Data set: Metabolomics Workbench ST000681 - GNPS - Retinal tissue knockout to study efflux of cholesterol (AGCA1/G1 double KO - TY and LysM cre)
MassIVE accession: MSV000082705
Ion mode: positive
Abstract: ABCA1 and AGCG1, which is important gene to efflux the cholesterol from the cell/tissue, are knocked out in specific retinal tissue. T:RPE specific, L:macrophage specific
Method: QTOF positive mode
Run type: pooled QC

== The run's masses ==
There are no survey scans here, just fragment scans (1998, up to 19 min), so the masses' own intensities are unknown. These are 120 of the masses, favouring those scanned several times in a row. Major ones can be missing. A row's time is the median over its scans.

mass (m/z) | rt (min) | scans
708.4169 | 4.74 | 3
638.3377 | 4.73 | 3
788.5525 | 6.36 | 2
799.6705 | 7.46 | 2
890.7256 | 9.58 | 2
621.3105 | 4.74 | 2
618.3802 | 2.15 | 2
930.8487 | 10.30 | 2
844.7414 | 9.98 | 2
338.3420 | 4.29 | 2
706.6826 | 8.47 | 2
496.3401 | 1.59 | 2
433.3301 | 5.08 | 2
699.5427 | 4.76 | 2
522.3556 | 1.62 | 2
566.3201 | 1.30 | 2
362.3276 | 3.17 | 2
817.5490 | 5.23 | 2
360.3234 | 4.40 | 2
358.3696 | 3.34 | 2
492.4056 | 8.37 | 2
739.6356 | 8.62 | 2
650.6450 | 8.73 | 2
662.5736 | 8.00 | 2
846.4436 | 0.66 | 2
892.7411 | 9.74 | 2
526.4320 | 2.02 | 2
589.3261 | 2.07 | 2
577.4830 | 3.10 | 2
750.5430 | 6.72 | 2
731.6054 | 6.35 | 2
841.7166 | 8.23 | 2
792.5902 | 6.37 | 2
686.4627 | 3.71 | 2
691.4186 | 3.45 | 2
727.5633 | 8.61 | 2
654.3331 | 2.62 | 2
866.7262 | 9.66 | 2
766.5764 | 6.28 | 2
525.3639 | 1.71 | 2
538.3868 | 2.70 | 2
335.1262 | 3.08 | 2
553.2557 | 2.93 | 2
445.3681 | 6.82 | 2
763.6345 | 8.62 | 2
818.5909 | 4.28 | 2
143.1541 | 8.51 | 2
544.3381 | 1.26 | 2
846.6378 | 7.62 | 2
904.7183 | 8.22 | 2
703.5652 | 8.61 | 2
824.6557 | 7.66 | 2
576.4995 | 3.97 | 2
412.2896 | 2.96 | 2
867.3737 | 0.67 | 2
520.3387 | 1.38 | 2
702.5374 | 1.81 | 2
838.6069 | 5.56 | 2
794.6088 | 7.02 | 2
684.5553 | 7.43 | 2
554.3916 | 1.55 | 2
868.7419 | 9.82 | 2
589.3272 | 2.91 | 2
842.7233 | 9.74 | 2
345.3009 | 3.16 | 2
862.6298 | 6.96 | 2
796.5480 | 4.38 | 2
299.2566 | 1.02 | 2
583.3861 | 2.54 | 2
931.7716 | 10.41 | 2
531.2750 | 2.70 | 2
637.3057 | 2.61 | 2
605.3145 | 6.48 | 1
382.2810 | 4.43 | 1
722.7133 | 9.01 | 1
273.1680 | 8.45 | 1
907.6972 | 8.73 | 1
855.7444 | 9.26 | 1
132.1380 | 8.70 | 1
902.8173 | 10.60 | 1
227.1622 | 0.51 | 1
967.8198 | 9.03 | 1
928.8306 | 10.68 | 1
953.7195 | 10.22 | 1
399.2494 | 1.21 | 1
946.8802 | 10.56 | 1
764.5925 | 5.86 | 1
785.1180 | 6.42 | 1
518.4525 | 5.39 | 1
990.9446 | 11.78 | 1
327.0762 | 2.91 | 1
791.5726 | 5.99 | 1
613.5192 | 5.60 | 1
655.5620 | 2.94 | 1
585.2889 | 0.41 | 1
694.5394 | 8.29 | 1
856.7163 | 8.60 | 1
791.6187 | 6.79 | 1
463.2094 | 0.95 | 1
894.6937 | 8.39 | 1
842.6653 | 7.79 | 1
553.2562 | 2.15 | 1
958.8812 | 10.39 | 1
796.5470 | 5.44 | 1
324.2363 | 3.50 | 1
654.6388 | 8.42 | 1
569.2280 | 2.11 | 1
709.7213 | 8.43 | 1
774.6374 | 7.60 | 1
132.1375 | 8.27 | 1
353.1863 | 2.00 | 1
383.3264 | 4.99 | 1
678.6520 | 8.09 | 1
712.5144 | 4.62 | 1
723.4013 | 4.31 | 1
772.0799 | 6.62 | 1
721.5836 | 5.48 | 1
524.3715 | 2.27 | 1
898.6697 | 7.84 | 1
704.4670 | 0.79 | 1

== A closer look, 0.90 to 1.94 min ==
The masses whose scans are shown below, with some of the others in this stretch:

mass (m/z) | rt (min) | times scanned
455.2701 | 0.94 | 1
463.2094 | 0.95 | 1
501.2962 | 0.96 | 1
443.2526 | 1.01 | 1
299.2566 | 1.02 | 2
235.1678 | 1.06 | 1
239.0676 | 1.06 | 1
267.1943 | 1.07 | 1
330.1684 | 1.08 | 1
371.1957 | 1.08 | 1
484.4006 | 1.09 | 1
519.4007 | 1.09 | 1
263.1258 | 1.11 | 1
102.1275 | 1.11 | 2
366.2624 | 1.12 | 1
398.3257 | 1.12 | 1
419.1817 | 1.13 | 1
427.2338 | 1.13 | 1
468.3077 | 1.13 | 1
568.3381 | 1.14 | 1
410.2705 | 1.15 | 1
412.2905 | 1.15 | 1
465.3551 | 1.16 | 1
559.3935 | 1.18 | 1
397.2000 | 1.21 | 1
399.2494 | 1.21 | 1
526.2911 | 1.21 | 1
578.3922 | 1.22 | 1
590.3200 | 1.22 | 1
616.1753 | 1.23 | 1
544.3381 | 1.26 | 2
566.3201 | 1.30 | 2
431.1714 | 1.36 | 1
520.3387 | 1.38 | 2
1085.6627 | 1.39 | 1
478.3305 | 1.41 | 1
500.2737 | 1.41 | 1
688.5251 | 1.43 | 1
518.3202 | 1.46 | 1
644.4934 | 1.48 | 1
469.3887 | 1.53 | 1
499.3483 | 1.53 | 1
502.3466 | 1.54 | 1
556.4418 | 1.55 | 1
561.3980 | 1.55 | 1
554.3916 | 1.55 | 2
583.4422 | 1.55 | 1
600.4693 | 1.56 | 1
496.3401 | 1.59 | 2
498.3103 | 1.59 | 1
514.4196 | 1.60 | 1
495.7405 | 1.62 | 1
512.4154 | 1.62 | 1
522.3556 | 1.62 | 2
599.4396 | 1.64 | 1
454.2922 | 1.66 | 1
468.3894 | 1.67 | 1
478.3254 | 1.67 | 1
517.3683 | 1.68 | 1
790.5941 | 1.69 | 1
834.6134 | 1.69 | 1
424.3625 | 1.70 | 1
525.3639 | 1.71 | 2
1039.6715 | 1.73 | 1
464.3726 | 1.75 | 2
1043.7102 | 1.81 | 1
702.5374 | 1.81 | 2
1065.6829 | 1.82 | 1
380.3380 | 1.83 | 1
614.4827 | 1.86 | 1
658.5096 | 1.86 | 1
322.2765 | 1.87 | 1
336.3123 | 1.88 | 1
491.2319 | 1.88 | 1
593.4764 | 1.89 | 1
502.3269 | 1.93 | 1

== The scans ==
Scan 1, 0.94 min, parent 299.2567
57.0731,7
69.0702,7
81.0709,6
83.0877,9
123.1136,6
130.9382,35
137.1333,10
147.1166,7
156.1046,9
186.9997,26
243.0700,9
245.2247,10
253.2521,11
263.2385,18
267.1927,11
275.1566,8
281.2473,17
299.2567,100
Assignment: Best ion formula, uncertain: C18H35O3+. This scan alone may not settle the call.

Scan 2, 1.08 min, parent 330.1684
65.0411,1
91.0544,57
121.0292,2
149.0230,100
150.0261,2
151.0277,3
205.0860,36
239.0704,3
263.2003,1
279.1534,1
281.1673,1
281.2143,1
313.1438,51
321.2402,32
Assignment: Benzyl butyl phthalate, CCCCOC(=O)c1ccccc1C(=O)OCc1ccccc1 or a close isomer (C19H20O4, [M+NH4]+). Confidence 0.98.
Peaks:
  313.1438 C19H21O4+ (loss of NH3)
  205.0860 C12H13O3+ (loss of C7H11NO)
  149.0230 C8H5O3+ (loss of C11H19NO)
  91.0544 C7H7+

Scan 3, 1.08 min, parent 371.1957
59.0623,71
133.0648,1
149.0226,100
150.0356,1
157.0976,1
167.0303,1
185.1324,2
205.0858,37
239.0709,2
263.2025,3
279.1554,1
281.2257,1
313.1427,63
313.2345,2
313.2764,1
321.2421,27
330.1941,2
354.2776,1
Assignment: Best ion formula, uncertain: C21H27N2O4+. This ion alone may not settle the call. Confidence 0.83.
Peaks:
  313.1427 C19H21O4+ (loss of C2H6N2)
  205.0858 C12H13O3+ (loss of C9H14N2O)
  149.0226 C8H5O3+

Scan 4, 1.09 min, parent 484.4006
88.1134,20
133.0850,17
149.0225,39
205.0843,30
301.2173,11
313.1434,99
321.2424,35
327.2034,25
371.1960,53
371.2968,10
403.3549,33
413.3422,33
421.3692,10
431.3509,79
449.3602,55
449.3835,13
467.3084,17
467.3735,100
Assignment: Best ion formula, uncertain: C28H54NO5+. Confidence 0.80.
Peaks:
  467.3735 C28H51O5+ (loss of NH3)
  449.3835 C28H51NO3+•
  449.3602 C28H49O4+ (loss of H2O + NH3)
  431.3509 C28H47O3+ (loss of 2 H2O + NH3)
  421.3692 C27H49O3+ (loss of CH5NO2)
  413.3422 C28H45O2+
  403.3549 C27H47O2+
  205.0843 C12H13O3+
  149.0225 C8H5O3+

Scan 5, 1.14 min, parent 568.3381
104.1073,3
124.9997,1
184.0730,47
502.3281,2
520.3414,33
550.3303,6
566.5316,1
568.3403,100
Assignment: Lipid: LPC 22:6 (C30H50NO7P, [M+H]+). The chain is known only by its carbons and double bonds.
Peaks:
  568.3403 precursor
  550.3303 C30H49NO6P+ (loss of H2O)
  502.3281 C26H49NO6P+ (loss of C4H2O)
  184.0730 C5H15NO4P+
  104.1073 C5H14NO+

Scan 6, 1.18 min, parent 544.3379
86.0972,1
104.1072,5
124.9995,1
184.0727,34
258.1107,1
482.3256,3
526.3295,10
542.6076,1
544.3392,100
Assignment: Lipid: LPC 20:4 (C28H50NO7P, [M+H]+). Double-bond position and branching are not determined.
Peaks:
  544.3392 precursor
  526.3295 C28H49NO6P+ (loss of H2O)
  184.0727 C5H15NO4P+
  104.1072 C5H14NO+

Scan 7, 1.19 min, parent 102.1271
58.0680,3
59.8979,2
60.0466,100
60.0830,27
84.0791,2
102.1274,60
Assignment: Best ion formula, uncertain: C6H16N+. Some main peaks are unassigned, so the spectrum may be mixed.

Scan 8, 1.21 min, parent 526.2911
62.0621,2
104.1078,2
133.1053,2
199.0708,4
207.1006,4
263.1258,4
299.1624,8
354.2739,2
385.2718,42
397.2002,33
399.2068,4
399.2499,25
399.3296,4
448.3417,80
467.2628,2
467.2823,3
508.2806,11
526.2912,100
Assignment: lysophosphatidylethanolamine; LPE 22:6; C27H44NO7P; [M+H]+.
Peaks:
  526.2912 precursor
  508.2806 C27H43NO6P+ (loss of H2O)
  263.1258 C15H19O4+
  207.1006 C12H15O3+

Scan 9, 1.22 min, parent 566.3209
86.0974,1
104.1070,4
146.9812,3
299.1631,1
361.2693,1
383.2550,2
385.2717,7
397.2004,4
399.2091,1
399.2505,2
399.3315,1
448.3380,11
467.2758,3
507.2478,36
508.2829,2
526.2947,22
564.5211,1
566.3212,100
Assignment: Appears at about the same time as scan 6, and together they fit one molecule, C28H50NO7P, as [M+H]+ there and [M+Na]+ here. The ion is then C28H50NNaO7P+.
Peaks:
  566.3212 precursor
  507.2478 C25H41NaO7P+ (loss of C3H9N)
  448.3380 C25H47NNaO4+ (loss of C3H3O3P)
  146.9812 C2H5NaO4P+
  104.1070 C5H14NO+

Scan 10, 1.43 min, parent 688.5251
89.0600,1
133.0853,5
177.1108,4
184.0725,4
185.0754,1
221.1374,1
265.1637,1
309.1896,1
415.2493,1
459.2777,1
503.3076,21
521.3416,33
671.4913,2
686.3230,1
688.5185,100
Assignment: Best ion formula, uncertain: C34H74NO12+. This scan alone may not settle the call. Confidence 0.73.
Possible structures for C34H70O12 [M+NH4]+ (probability):
  CCCCCCCCCCCCOCCOCCOCCOCCOCCOCCOCCOCCOCCOCCOCCO (27%)
  something else (73%)
Peaks:
  688.5185 precursor
  671.4913 C34H71O12+ (loss of NH3)
  503.3076 C22H47O12+ (loss of C12H27N)
  177.1108 C8H17O4+
  133.0853 C6H13O3+

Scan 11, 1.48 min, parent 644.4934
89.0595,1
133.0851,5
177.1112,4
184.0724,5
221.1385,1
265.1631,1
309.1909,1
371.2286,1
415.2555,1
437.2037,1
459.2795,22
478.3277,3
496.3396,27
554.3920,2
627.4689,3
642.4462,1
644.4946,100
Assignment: Ion C32H70NO11+, likely [M+NH4]+ of C32H66O11; structure open. This scan alone may not settle the call. Confidence 0.83.
Possible structures for C32H66O11 [M+NH4]+ (probability):
  CCCCCCCCCCCCOCCOCCOCCOCCOCCOCCOCCOCCOCCOCCO (19%)
  CCCCCCCCCCC(C)OCCOCCOCCOCCOCCOCCOCCOCCOCCOCCO (in silico) (3%)
  CC(C)CC(C)CC(CC(C)C)OCCOCCOCCOCCOCCOCCOCCOCCOCCOCCO (3%)
  something else (75%)
Peaks:
  644.4946 precursor
  627.4689 C32H67O11+ (loss of NH3)
  459.2795 C20H43O11+ (loss of C12H27N)
  415.2555 C18H39O10+
  177.1112 C8H17O4+
  133.0851 C6H13O3+
  89.0595 C4H9O2+

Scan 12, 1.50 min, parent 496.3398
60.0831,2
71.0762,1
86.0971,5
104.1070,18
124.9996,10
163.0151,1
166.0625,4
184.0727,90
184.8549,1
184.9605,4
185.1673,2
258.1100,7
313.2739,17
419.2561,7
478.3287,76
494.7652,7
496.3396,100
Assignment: LPC 16:0, C24H50NO7P, [M+H]+; lysophosphatidylcholine by its class-specific fragments.
Peaks:
  496.3396 precursor
  478.3287 C24H49NO6P+ (loss of H2O)
  419.2561 C21H40O6P+
  313.2739 C19H37O3+ (loss of C5H14NO4P)
  258.1100 C8H21NO6P+
  184.0727 C5H15NO4P+
  166.0625 C5H13NO3P+
  124.9996 C2H6O4P+
  104.1070 C5H14NO+
  86.0971 C5H12N+

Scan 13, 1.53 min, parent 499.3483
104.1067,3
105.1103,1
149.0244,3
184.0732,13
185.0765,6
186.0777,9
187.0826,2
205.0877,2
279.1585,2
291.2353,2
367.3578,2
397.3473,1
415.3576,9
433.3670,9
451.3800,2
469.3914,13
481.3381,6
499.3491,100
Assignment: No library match. No formula scored well. Losses from the precursor: H2O to 481.3381. Small ions: 104.1067 C5H14NO+. Often a marker: 104.1067 (choline); isomers are possible.

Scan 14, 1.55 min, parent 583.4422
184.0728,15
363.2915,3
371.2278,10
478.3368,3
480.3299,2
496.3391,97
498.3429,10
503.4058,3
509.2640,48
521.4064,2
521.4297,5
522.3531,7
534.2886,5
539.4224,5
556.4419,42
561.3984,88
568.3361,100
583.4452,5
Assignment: Ion formula C30H63O10+; adduct and structure open. This ion alone may not settle the call. Some main peaks are unassigned, so the spectrum may be mixed.

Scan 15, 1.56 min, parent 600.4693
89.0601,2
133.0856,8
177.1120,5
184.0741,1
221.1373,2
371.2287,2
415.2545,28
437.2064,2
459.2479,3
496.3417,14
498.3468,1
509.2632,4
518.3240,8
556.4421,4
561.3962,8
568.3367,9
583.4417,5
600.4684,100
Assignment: Tentatively Polidocanol, CCCCCCCCCCCCOCCOCCOCCOCCOCCOCCOCCOCCOCCO or a related isomer (C30H62O10, [M+NH4]+).

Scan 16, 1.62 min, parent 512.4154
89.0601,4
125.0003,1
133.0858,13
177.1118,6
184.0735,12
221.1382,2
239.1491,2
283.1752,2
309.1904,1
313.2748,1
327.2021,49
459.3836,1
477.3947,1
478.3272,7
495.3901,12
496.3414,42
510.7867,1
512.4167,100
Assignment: Ion C26H58NO8+, likely [M+NH4]+ of C26H54O8; structure open. Confidence 0.98. Likely class: Organooxygen compounds.
Possible structures for C26H54O8 [M+NH4]+ (probability):
  Dodecylheptaglycol, CCCCCCCCCCCCOCCOCCOCCOCCOCCOCCOCCO (24%)
  CCCCCCCCCCC(C)OCCOCCOCCOCCOCCOCCOCCO (in silico) (4%)
  CCCCCCCC(CCCC)OCCOCCOCCOCCOCCOCCOCCO (4%)
  something else (68%)
Peaks:
  512.4167 precursor
  495.3901 C26H55O8+ (loss of NH3)
  327.2021 C14H31O8+ (loss of C12H27N)
  177.1118 C8H17O4+
  133.0858 C6H13O3+
  89.0601 C4H9O2+

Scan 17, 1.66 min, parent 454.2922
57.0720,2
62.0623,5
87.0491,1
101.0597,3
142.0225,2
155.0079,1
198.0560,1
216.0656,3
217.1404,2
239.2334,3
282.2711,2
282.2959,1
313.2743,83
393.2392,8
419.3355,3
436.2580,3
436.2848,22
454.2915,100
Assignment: LPE 16:0, C21H44NO7P, [M+H]+; lysophosphatidylethanolamine by its class-specific fragments.
Peaks:
  454.2915 precursor
  436.2848 C21H43NO6P+ (loss of H2O)
  393.2392 C19H38O6P+ (loss of C2H7NO)
  313.2743 C19H37O3+ (loss of C2H8NO4P)
  101.0597 C5H9O2+

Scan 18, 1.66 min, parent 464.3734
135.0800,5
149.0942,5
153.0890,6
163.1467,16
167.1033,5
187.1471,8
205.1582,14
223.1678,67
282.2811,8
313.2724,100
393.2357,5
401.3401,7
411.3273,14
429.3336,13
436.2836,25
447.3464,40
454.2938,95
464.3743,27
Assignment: Ion C28H50NO4+, likely [M+NH4]+ of C28H46O4; structure open. This scan alone may not settle the call. Confidence 0.71.
Peaks:
  464.3743 precursor
  447.3464 C28H47O4+ (loss of NH3)
  429.3336 C28H45O3+ (loss of H2O + NH3)
  411.3273 C28H43O2+ (loss of 2 H2O + NH3)
  401.3401 C27H45O2+ (loss of CH5NO2)
  313.2724 C19H37O3+ (loss of C9H13NO)
  223.1678 C14H23O2+
  205.1582 C14H21O+
  187.1471 C14H19+
  163.1467 C12H19+
  135.0800 C9H11O+

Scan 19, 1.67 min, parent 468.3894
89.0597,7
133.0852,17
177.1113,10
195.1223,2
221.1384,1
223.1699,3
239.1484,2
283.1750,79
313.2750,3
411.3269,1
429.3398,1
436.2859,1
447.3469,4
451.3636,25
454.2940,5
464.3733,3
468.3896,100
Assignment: Ion C24H54NO7+, likely [M+NH4]+ of C24H50O7; structure open. Confidence 0.98. Likely class: Organooxygen compounds.
Possible structures for C24H50O7 [M+NH4]+ (probability):
  Hexaethylene glycol monododecyl ether, CCCCCCCCCCCCOCCOCCOCCOCCOCCOCCO (45%)
  CCCCCCCCCCC(C)OCCOCCOCCOCCOCCOCCO (in silico) (4%)
  CCCCCCCC(CCCC)OCCOCCOCCOCCOCCOCCO (3%)
  something else (48%)
Peaks:
  468.3896 precursor
  451.3636 C24H51O7+ (loss of NH3)
  283.1750 C12H27O7+ (loss of C12H27N)
  223.1699 C14H23O2+

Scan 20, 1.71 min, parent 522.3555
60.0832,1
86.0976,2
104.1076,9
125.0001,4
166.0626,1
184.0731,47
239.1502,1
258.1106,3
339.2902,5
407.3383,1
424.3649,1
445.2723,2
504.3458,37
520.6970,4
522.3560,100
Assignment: Level 3: LPC 18:1 | C26H52NO7P | [M+H]+.
Peaks:
  522.3560 precursor
  504.3458 C26H51NO6P+ (loss of H2O)
  445.2723 C23H42O6P+
  339.2902 C21H39O3+ (loss of C5H14NO4P)
  184.0731 C5H15NO4P+
  125.0001 C2H6O4P+
  104.1076 C5H14NO+

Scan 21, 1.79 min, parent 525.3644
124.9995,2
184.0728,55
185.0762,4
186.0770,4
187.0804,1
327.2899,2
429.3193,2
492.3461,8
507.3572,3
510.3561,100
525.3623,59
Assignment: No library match. Ranked ion formulas (unconfirmed): C25H54N2O7P+, score 0.29.

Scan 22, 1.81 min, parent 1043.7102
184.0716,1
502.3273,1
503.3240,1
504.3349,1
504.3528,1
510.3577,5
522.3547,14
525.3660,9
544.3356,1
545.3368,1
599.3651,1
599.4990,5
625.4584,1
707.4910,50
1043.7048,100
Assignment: Ion formula C52H105N2O14P2+; adduct and structure open. This ion alone may not settle the call.

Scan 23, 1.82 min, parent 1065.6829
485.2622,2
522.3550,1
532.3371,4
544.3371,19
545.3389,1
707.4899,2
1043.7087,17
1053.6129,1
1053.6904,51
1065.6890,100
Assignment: Probably LPC 18:1, C26H52NO7P, as [2M+Na]+. This ion alone may not settle the call. Confidence 0.82.

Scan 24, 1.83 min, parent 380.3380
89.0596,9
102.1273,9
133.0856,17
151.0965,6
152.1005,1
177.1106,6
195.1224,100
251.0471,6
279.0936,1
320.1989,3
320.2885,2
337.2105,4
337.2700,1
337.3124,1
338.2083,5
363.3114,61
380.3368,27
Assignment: Likely 3,6,9,12-Tetraoxatetracosan-1-ol, CCCCCCCCCCCCOCCOCCOCCOCCO or a close isomer (C20H42O5, [M+NH4]+). Confidence 0.79. Likely class: Organooxygen compounds.
Peaks:
  380.3368 precursor
  363.3114 C20H43O5+ (loss of NH3)
  195.1224 C8H19O5+ (loss of C12H27N)
  151.0965 C6H15O4+

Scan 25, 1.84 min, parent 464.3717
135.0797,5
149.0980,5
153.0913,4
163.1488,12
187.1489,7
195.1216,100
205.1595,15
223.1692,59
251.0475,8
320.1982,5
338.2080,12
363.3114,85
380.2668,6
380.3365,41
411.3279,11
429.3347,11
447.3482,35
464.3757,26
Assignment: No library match. No formula scored well. Losses from the precursor: H2O + NH3 to 429.3347. Small ions: 163.1488 C12H19+.

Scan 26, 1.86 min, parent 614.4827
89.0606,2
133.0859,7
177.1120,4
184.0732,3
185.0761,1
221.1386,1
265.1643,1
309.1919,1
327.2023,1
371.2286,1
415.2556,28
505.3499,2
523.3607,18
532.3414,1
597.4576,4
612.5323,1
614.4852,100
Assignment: Ion C31H68NO10+, likely [M+NH4]+ of C31H64O10; structure open. Confidence 0.81.
Possible structures for C31H64O10 [M+NH4]+ (probability):
  CCCCCCCCCCCCCOCCOCCOCCOCCOCCOCCOCCOCCOCCO (5%)
  CCCCCCCC(CCCCC)OCCOCCOCCOCCOCCOCCOCCOCCOCCO (5%)
  CCCCCCCCCCCC(C)OCCOCCOCCOCCOCCOCCOCCOCCOCCO (in silico) (3%)
  something else (87%)
Peaks:
  614.4852 precursor
  597.4576 C31H65O10+ (loss of NH3)
  415.2556 C18H39O10+ (loss of C13H29N)
  371.2286 C16H35O9+
  221.1386 C10H21O5+
  177.1120 C8H17O4+
  133.0859 C6H13O3+
  89.0606 C4H9O2+

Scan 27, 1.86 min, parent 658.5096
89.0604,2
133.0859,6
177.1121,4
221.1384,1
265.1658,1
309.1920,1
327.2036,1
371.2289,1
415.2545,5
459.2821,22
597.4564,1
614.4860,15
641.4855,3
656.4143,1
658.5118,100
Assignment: Ion C33H72NO11+, likely [M+NH4]+ of C33H68O11; structure open. This scan alone may not settle the call. Confidence 0.85.
Possible structures for C33H68O11 [M+NH4]+ (probability):
  CCCCCCCCCCCC(C)OCCOCCOCCOCCOCCOCCOCCOCCOCCOCCO (11%)
  C13-Alcohol-10-ethoxylate, CCCCCCCCCCCCCOCCOCCOCCOCCOCCOCCOCCOCCOCCOCCO (6%)
  something else (83%)
Peaks:
  658.5118 precursor
  641.4855 C33H69O11+ (loss of NH3)
  459.2821 C20H43O11+ (loss of C13H29N)
  415.2545 C18H39O10+
  371.2289 C16H35O9+
  221.1384 C10H21O5+
  177.1121 C8H17O4+
  133.0859 C6H13O3+
  89.0604 C4H9O2+

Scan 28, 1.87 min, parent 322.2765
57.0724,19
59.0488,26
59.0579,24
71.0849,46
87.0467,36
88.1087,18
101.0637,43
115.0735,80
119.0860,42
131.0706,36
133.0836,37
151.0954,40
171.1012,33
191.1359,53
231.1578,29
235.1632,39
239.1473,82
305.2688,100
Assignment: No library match. No formula scored well. Small ions: 119.0860 C9H11+, 71.0849 C5H11+, 59.0488 C3H7O+.

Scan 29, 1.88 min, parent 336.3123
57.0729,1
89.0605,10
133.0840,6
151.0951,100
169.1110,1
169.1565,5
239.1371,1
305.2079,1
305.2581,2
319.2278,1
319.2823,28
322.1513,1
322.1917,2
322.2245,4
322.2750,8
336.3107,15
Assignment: Tentatively Triethylene Glycol Monododecyl Ether, CCCCCCCCCCCCOCCOCCOCCO or a related isomer (C18H38O4, [M+NH4]+). This scan alone may not settle the call. Confidence 0.58.
Peaks:
  336.3107 precursor
  319.2823 C18H39O4+ (loss of NH3)
  151.0951 C6H15O4+ (loss of C12H27N)

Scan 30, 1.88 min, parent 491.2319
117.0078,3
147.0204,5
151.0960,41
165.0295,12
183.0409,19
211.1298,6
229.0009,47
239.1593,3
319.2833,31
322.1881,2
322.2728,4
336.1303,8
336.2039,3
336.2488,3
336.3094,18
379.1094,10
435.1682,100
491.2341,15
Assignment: Best ion formula, uncertain: C23H41O7P2+. Confidence 0.59.
Peaks:
  491.2341 precursor
  435.1682 C19H33O7P2+ (loss of C4H8)
  229.0009 C5H11O6P2+
  151.0960 C6H15O4+
  147.0204 C5H8O3P+

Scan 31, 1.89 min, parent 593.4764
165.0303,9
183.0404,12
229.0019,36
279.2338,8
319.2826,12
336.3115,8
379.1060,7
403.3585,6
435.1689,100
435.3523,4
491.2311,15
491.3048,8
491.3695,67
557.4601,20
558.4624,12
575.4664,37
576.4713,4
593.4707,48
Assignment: Best ion formula, uncertain: C36H65O6+. This spectrum alone may not be enough to confirm it.

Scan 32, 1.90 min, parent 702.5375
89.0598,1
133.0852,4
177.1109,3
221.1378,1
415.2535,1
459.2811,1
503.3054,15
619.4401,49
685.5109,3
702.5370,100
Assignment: Best ion formula, uncertain: C35H76NO12+.

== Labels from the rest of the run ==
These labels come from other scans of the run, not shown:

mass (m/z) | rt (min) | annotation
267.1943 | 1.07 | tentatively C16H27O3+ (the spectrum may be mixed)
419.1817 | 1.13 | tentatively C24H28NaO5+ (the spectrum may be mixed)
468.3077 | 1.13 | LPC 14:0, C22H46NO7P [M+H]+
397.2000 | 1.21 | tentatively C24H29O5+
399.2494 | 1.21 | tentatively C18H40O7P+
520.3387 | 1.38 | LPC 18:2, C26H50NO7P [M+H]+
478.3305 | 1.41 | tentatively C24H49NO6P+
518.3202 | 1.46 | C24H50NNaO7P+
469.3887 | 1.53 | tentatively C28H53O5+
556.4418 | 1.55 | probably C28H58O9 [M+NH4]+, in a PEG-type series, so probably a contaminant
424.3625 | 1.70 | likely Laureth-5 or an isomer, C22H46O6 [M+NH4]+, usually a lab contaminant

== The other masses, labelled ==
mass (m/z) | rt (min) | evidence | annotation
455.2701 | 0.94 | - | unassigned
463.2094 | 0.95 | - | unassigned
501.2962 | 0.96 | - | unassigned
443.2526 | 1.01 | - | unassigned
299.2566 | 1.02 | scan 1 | tentatively C18H35O3+
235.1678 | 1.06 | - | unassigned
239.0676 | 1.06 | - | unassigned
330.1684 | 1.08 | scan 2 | Benzyl butyl phthalate or an isomer, C19H20O4 [M+NH4]+, usually a lab contaminant
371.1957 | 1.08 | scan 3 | tentatively C21H27N2O4+
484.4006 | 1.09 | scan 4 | tentatively C28H54NO5+
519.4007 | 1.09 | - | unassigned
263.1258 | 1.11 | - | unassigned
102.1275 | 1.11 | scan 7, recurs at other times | tentatively C6H16N+ (the spectrum may be mixed) (perhaps background, or a peak's tail)
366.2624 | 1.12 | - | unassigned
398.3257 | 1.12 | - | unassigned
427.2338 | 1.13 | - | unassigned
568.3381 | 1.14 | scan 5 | LPC 22:6, C30H50NO7P [M+H]+
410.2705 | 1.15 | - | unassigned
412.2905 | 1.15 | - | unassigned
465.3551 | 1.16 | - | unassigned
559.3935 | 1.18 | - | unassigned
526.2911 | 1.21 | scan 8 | LPE 22:6, C27H44NO7P [M+H]+
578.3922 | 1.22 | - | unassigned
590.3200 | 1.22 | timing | probably [M+Na]+ of the molecule that gives 568.3381 (LPC 22:6)
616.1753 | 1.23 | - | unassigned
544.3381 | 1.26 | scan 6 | LPC 20:4, C28H50NO7P [M+H]+
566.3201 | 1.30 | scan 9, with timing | probably [M+Na]+ of the molecule that gives 544.3381 (LPC 20:4)
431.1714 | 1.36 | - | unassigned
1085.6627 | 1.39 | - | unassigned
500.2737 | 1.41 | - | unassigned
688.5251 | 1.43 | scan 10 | tentatively C34H74NO12+
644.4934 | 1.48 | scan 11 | probably C32H66O11 [M+NH4]+, in a PEG-type series, so probably a contaminant
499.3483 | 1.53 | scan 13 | unassigned
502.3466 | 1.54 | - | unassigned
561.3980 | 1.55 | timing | probably [M+Na]+ of the molecule that gives 556.4418 (C28H58O9), in a PEG-type series, so probably a contaminant
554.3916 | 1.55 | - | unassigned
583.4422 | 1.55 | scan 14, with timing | probably [M+H]+ of the molecule that gives 600.4693 (tentatively Polidocanol or an isomer), usually a lab contaminant
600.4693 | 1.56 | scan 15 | tentatively Polidocanol or an isomer, C30H62O10 [M+NH4]+, usually a lab contaminant
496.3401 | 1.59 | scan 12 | LPC 16:0, C24H50NO7P [M+H]+
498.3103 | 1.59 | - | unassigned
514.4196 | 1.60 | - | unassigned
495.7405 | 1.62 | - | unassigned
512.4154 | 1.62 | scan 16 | probably C26H54O8 [M+NH4]+, in a PEG-type series, so probably a contaminant
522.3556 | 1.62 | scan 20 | LPC 18:1, C26H52NO7P [M+H]+
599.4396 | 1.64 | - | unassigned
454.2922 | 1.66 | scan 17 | LPE 16:0, C21H44NO7P [M+H]+
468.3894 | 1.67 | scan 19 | probably C24H50O7 [M+NH4]+, in a PEG-type series, so probably a contaminant
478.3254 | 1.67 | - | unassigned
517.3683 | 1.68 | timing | probably [M+Na]+ of the molecule that gives 512.4154 (C26H54O8), in a PEG-type series, so probably a contaminant
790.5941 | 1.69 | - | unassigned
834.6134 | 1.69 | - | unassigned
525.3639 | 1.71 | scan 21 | unassigned
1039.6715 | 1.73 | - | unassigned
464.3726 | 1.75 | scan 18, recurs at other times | probably C28H46O4 [M+NH4]+ (perhaps background, or a peak's tail)
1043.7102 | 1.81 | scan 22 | probably C52H105N2O14P2+
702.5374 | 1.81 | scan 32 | tentatively C35H76NO12+, in a PEG-type series, so probably a contaminant
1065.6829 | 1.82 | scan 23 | likely LPC 18:1, C26H52NO7P [2M+Na]+
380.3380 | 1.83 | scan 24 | likely 3,6,9,12-Tetraoxatetracosan-1-ol or an isomer, C20H42O5 [M+NH4]+, usually a lab contaminant
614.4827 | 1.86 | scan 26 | probably C31H64O10 [M+NH4]+, in a PEG-type series, so probably a contaminant
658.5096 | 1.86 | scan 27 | probably C33H68O11 [M+NH4]+, in a PEG-type series, so probably a contaminant
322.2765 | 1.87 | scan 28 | unassigned
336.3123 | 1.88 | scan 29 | tentatively Triethylene Glycol Monododecyl Ether or an isomer, C18H38O4 [M+NH4]+, usually a lab contaminant
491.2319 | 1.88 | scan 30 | tentatively C23H41O7P2+
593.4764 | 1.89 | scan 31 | tentatively C36H65O6+
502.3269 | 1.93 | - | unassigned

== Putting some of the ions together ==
- At 1.14 min, 2 masses probably come from one molecule, LPC 22:6 (C30H50NO7P): 568.3381 [M+H]+ and 590.3200 [M+Na]+.
- At 1.26 min, 2 masses probably come from one molecule, LPC 20:4 (C28H50NO7P): 544.3381 [M+H]+ and 566.3201 [M+Na]+.
- At 1.55 min, 2 masses probably come from one molecule, C28H58O9, in a PEG-type series, so probably a contaminant: 556.4418 [M+NH4]+ and 561.3980 [M+Na]+.
- At 1.56 min, 2 masses probably come from one molecule, tentatively Polidocanol or an isomer (C30H62O10), usually a lab contaminant: 600.4693 [M+NH4]+ and 583.4422 [M+H]+.
- At 1.62 min, 2 masses probably come from one molecule, C26H54O8, in a PEG-type series, so probably a contaminant: 512.4154 [M+NH4]+ and 517.3683 [M+Na]+.